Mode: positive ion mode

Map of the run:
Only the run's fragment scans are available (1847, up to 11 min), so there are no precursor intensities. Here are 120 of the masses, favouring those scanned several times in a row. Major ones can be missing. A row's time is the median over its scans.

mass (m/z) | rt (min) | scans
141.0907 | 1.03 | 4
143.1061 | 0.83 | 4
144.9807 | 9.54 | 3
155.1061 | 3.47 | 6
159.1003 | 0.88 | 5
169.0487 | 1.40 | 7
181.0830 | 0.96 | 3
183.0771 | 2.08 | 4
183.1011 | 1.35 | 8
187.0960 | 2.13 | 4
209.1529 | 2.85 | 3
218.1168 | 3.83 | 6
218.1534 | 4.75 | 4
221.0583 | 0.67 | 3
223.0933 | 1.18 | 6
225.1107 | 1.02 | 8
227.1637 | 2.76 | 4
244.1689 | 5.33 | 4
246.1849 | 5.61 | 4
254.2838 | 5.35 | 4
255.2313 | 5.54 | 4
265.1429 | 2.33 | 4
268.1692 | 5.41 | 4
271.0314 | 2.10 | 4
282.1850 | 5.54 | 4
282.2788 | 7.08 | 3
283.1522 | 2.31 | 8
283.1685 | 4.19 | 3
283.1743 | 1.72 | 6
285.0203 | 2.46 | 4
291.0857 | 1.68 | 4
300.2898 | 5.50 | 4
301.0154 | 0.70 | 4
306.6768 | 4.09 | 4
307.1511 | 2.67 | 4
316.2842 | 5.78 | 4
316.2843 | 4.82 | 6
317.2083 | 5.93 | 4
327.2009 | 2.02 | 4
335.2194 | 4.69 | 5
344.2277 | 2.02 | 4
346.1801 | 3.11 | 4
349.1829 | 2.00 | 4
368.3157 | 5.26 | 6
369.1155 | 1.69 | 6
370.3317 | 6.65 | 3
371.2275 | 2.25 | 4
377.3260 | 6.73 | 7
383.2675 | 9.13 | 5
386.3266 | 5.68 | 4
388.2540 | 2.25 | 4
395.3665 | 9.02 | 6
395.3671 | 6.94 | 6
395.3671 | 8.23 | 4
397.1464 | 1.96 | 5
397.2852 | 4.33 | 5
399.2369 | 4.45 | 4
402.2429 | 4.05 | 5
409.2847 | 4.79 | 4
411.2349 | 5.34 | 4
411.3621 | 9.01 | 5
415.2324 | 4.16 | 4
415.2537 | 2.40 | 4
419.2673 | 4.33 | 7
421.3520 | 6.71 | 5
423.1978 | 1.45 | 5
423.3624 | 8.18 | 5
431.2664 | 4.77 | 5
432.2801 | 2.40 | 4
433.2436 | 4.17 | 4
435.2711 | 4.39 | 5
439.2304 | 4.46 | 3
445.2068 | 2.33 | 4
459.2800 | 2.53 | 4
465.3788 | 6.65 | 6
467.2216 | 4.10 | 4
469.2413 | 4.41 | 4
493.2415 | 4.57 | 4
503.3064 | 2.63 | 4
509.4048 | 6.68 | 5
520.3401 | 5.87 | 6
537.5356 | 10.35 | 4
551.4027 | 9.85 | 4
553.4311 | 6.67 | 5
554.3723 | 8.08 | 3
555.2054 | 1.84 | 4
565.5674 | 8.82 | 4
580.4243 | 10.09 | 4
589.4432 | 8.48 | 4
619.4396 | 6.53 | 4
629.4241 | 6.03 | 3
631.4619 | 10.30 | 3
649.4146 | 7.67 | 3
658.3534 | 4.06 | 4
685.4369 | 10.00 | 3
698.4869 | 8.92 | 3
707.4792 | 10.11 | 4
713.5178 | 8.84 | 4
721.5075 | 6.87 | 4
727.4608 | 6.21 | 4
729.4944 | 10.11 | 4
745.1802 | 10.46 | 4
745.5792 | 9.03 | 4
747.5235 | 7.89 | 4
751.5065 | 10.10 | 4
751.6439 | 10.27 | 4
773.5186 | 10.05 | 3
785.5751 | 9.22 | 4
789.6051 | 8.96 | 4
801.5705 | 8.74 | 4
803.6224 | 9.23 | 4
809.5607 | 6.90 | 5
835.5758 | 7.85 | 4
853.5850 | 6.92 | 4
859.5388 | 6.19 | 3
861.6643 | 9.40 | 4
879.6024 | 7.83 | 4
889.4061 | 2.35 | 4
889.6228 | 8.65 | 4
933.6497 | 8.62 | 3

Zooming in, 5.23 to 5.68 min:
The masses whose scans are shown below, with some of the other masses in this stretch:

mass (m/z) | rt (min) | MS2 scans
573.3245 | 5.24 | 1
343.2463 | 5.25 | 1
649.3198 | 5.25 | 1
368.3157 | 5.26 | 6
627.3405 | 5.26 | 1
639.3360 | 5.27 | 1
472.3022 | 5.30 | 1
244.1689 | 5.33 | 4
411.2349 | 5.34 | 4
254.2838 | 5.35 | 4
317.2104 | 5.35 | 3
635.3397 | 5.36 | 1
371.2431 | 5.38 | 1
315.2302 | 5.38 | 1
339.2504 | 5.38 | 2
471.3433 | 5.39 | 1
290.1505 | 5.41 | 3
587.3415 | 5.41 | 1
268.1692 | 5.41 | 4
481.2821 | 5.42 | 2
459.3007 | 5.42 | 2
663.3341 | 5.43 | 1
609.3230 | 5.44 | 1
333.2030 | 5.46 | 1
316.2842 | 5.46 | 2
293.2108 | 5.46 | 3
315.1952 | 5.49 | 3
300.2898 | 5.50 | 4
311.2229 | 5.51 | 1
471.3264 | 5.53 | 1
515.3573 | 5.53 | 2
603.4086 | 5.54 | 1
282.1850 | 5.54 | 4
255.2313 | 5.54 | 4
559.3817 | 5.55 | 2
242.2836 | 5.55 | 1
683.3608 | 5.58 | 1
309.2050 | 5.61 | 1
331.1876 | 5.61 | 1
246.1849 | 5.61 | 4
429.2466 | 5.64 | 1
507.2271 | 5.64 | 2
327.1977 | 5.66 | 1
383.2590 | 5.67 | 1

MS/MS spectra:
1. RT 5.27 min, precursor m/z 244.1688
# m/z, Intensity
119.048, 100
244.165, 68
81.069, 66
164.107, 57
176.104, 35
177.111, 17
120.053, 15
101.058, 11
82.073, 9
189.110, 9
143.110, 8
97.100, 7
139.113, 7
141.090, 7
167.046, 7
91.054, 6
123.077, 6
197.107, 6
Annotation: By mass alone: 97.100 C7H13+, 91.054 C7H7+, 81.069 C6H9+. No formula scored well. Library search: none.

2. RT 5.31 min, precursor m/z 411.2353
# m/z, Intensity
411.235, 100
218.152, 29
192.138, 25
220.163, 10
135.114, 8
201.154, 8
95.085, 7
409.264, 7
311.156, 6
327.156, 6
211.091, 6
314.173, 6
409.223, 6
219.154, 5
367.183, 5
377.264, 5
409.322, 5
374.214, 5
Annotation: Tentative composition C22H35O7+. This scan alone may not settle the call.

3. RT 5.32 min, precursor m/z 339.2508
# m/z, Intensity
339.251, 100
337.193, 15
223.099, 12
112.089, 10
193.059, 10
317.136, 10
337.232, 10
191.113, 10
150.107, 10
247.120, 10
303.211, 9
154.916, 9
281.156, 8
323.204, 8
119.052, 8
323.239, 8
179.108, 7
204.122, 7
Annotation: Tentative composition C20H35O4+. This scan alone may not settle the call.

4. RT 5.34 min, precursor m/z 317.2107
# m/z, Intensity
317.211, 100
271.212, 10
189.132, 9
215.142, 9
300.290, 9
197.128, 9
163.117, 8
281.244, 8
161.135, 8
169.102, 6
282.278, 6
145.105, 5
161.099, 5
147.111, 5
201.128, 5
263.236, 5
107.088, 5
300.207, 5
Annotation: Tentative composition C20H29O3+.

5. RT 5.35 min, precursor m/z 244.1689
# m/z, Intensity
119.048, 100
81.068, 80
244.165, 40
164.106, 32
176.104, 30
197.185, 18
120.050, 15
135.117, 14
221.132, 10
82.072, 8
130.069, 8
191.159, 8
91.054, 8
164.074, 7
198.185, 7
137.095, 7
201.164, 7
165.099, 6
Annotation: By mass alone: 164.106 C10H14NO+, 91.054 C7H7+. No formula scored well. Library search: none.

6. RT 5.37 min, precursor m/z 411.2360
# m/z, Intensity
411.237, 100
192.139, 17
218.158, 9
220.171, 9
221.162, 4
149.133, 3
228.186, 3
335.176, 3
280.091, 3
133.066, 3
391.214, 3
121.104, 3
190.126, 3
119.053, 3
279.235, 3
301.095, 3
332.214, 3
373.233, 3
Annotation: Tentative composition C22H35O7+. This scan alone may not settle the call.

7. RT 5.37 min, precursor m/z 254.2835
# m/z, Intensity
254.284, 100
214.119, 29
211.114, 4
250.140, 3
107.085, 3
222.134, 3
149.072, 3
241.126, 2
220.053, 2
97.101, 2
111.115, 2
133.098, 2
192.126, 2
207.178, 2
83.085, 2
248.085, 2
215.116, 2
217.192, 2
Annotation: By mass alone: 97.101 C7H13+, 83.085 C6H11+. No formula scored well. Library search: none.

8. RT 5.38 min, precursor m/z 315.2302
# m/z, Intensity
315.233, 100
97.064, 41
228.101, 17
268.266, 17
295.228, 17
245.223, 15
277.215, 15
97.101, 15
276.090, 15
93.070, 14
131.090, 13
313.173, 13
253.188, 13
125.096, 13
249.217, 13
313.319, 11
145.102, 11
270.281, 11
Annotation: By mass alone: 125.096 C8H13O+, 97.101 C7H13+, 93.070 C7H9+. No formula scored well. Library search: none.

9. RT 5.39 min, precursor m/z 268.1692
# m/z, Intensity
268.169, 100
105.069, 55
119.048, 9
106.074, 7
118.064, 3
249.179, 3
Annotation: Tentative composition C18H22NO+. This scan alone may not settle the call.

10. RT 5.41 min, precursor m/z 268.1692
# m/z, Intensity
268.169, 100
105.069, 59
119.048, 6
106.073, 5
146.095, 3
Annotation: The ion is C18H22NO+. Class: Benzene and substituted derivatives.

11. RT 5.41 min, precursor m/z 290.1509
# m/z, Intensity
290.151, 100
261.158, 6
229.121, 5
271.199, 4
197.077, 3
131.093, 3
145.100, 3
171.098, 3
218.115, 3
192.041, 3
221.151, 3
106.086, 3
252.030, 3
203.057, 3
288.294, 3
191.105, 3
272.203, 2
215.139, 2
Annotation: The ion is C18H21NNaO+. This ion alone may not settle the call.

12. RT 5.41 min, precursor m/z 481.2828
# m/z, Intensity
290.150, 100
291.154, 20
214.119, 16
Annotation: [M+Na]+ of C30H38N2O2, probably Elacestrant, CCNCCc1ccc(CN(CC)c2cc(OC)ccc2C2CCc3cc(O)ccc3C2)cc1. This ion alone may not settle the call.

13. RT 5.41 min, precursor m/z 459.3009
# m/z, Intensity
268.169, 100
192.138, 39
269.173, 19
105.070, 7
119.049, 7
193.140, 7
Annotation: Comes out with scan 12, and together they fit one molecule, C30H38N2O2, as [M+Na]+ there and [M+H]+ here. [M+H]+ of C30H38N2O2, probably Elacestrant, CCNCCc1ccc(CN(CC)c2cc(OC)ccc2C2CCc3cc(O)ccc3C2)cc1. Class: Naphthalenes.
Chance of each structure for C30H38N2O2 [M+H]+:
  Elacestrant, CCNCCc1ccc(CN(CC)c2cc(OC)ccc2C2CCc3cc(O)ccc3C2)cc1 81%
  CC(CCc1ccccc1)N1C(=O)C2=C(CCCC2)C1OC1CCN(Cc2ccccc2)CC1 3%
  not listed 16%

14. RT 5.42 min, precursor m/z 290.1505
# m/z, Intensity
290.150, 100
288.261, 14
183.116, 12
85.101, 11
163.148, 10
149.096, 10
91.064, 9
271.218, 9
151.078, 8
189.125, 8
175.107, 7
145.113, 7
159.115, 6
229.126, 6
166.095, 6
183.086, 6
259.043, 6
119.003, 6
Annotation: Tentative composition C18H21NNaO+. This ion alone may not settle the call.

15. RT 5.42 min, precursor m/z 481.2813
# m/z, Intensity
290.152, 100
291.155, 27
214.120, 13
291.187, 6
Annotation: [M+Na]+ of C30H38N2O2, probably Elacestrant, CCNCCc1ccc(CN(CC)c2cc(OC)ccc2C2CCc3cc(O)ccc3C2)cc1. This ion alone may not settle the call.

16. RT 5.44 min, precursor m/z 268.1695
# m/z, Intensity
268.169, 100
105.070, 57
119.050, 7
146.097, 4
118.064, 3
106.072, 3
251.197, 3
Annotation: Tentative composition C18H22NO+. This scan alone may not settle the call.

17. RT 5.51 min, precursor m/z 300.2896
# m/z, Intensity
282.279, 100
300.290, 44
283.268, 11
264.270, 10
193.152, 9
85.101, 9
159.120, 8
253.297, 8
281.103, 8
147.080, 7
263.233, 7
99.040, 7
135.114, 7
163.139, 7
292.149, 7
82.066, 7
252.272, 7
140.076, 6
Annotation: The ion is C18H38NO2+.

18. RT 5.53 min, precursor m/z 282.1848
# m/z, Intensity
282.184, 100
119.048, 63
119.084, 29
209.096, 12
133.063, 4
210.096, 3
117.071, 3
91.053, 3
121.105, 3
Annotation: The ion is C19H24NO+. Class: Benzene and substituted derivatives.

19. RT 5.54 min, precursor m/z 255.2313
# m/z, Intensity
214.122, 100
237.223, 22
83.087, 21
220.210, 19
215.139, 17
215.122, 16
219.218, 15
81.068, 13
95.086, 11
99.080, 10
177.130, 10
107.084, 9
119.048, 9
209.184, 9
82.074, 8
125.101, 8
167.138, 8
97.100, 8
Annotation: Tentative composition C16H31O2+.

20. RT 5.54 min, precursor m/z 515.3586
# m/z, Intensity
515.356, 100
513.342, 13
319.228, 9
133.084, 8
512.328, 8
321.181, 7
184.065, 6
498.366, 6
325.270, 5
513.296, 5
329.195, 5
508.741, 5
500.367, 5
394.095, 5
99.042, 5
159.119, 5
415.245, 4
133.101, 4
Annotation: Tentative composition C28H51O8+. This scan alone may not settle the call.

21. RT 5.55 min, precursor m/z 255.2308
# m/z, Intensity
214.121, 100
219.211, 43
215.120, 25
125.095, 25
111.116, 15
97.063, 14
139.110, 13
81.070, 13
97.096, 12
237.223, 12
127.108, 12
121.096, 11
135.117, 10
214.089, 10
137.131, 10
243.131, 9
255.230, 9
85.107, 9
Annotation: The ion is C16H31O2+.

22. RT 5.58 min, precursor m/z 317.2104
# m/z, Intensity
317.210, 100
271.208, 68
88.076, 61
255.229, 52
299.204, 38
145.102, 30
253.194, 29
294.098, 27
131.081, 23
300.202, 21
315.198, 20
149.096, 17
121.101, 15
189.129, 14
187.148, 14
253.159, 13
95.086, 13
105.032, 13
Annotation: Precursor loses CH2O2 + H2O to 253.194. Likely formula C20H28O3 ([M+H]+, ion C20H29O3+).

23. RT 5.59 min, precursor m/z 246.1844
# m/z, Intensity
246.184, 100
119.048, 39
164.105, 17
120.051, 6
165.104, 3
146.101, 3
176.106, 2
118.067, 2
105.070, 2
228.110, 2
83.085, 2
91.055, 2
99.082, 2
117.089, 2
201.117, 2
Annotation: The ion is C16H24NO+. Class: Benzene and substituted derivatives. This scan alone may not settle the call.

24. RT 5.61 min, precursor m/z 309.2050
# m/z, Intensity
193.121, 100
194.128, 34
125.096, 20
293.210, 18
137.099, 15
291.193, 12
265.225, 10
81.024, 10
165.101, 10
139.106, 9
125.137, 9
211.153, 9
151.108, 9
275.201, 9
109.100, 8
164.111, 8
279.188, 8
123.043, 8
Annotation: The ion is C18H29O4+.

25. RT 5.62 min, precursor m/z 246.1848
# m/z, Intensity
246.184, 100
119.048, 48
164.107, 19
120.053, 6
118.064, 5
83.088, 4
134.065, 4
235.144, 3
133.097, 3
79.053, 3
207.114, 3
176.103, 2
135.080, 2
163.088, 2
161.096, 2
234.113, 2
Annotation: The ion is C16H24NO+. This scan alone may not settle the call.

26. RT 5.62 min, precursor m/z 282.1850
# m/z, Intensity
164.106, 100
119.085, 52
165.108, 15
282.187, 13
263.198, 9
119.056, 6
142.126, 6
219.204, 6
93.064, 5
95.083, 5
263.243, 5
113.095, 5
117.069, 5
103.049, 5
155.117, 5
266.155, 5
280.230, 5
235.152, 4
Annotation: Likely formula C19H23NO ([M+H]+, ion C19H24NO+).

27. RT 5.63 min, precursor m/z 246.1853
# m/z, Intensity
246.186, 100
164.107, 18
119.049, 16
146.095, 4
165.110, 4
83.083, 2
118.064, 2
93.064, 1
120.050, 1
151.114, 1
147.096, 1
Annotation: Likely formula C16H23NO ([M+H]+, ion C16H24NO+). Class: Benzene and substituted derivatives.
Chance of each structure for C16H23NO [M+H]+:
  N-cyclohexyl-N-ethyl-4-methylbenzamide, CCN(C(=O)c1ccc(C)cc1)C1CCCCC1 13%
  not listed 87%

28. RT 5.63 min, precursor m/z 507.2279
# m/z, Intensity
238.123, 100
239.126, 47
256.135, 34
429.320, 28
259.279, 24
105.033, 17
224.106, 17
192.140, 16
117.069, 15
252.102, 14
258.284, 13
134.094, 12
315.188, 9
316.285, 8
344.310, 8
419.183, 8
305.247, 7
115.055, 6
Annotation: [M+H]+ of C32H30N2O4, probably Asperphenamate, O=C(NC(COC(=O)C(Cc1ccccc1)NC(=O)c1ccccc1)Cc1ccccc1)c1ccccc1. Class: Carboxylic acids and derivatives.
Chance of each structure for C32H30N2O4 [M+H]+:
  Asperphenamate, O=C(NC(COC(=O)C(Cc1ccccc1)NC(=O)c1ccccc1)Cc1ccccc1)c1ccccc1 82%
  Aurantiamide benzoate, O=C(NC(Cc1ccccc1)C(=O)NC(COC(=O)c1ccccc1)Cc1ccccc1)c1ccccc1 10%
  not listed 8%

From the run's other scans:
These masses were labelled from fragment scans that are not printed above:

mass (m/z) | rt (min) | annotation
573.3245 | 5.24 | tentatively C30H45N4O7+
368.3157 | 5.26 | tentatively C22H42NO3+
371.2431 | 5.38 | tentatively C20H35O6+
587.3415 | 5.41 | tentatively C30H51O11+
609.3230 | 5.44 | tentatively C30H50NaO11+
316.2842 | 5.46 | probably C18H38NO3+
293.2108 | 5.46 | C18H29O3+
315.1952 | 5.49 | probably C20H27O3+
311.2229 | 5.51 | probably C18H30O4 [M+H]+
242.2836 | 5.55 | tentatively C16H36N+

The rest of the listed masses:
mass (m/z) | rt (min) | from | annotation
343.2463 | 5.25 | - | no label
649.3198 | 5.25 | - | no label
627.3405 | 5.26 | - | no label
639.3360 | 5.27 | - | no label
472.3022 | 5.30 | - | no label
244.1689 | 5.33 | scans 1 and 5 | no label
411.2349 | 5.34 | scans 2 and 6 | tentatively C22H35O7+
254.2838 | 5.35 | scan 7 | no label
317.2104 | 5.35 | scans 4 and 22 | probably C20H28O3 [M+H]+
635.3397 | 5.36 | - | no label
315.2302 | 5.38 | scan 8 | no label
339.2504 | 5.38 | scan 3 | tentatively C20H35O4+
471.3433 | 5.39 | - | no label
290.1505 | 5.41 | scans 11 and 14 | probably C18H21NNaO+
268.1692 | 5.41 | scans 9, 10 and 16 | tentatively C18H22NO+
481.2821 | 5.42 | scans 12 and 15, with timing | probably [M+Na]+ of the molecule that gives 459.3007 (likely Elacestrant)
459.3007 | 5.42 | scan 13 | likely Elacestrant, C30H38N2O2 [M+H]+
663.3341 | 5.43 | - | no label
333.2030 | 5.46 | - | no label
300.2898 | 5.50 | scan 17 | C18H38NO2+
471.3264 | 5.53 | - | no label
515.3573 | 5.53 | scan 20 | tentatively C28H51O8+
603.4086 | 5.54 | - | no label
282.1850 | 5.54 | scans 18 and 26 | probably C19H23NO [M+H]+
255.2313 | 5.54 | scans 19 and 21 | tentatively C16H31O2+
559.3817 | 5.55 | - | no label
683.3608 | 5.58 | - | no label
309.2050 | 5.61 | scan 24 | C18H29O4+
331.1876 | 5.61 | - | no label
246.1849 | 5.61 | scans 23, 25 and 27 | probably C16H23NO [M+H]+
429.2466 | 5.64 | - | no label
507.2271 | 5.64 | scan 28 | likely Asperphenamate, C32H30N2O4 [M+H]+
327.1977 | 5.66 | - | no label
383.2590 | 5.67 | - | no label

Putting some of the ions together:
- At 5.42 min, 2 masses probably come from one molecule, likely Elacestrant (C30H38N2O2): 459.3007 [M+H]+ and 481.2821 [M+Na]+.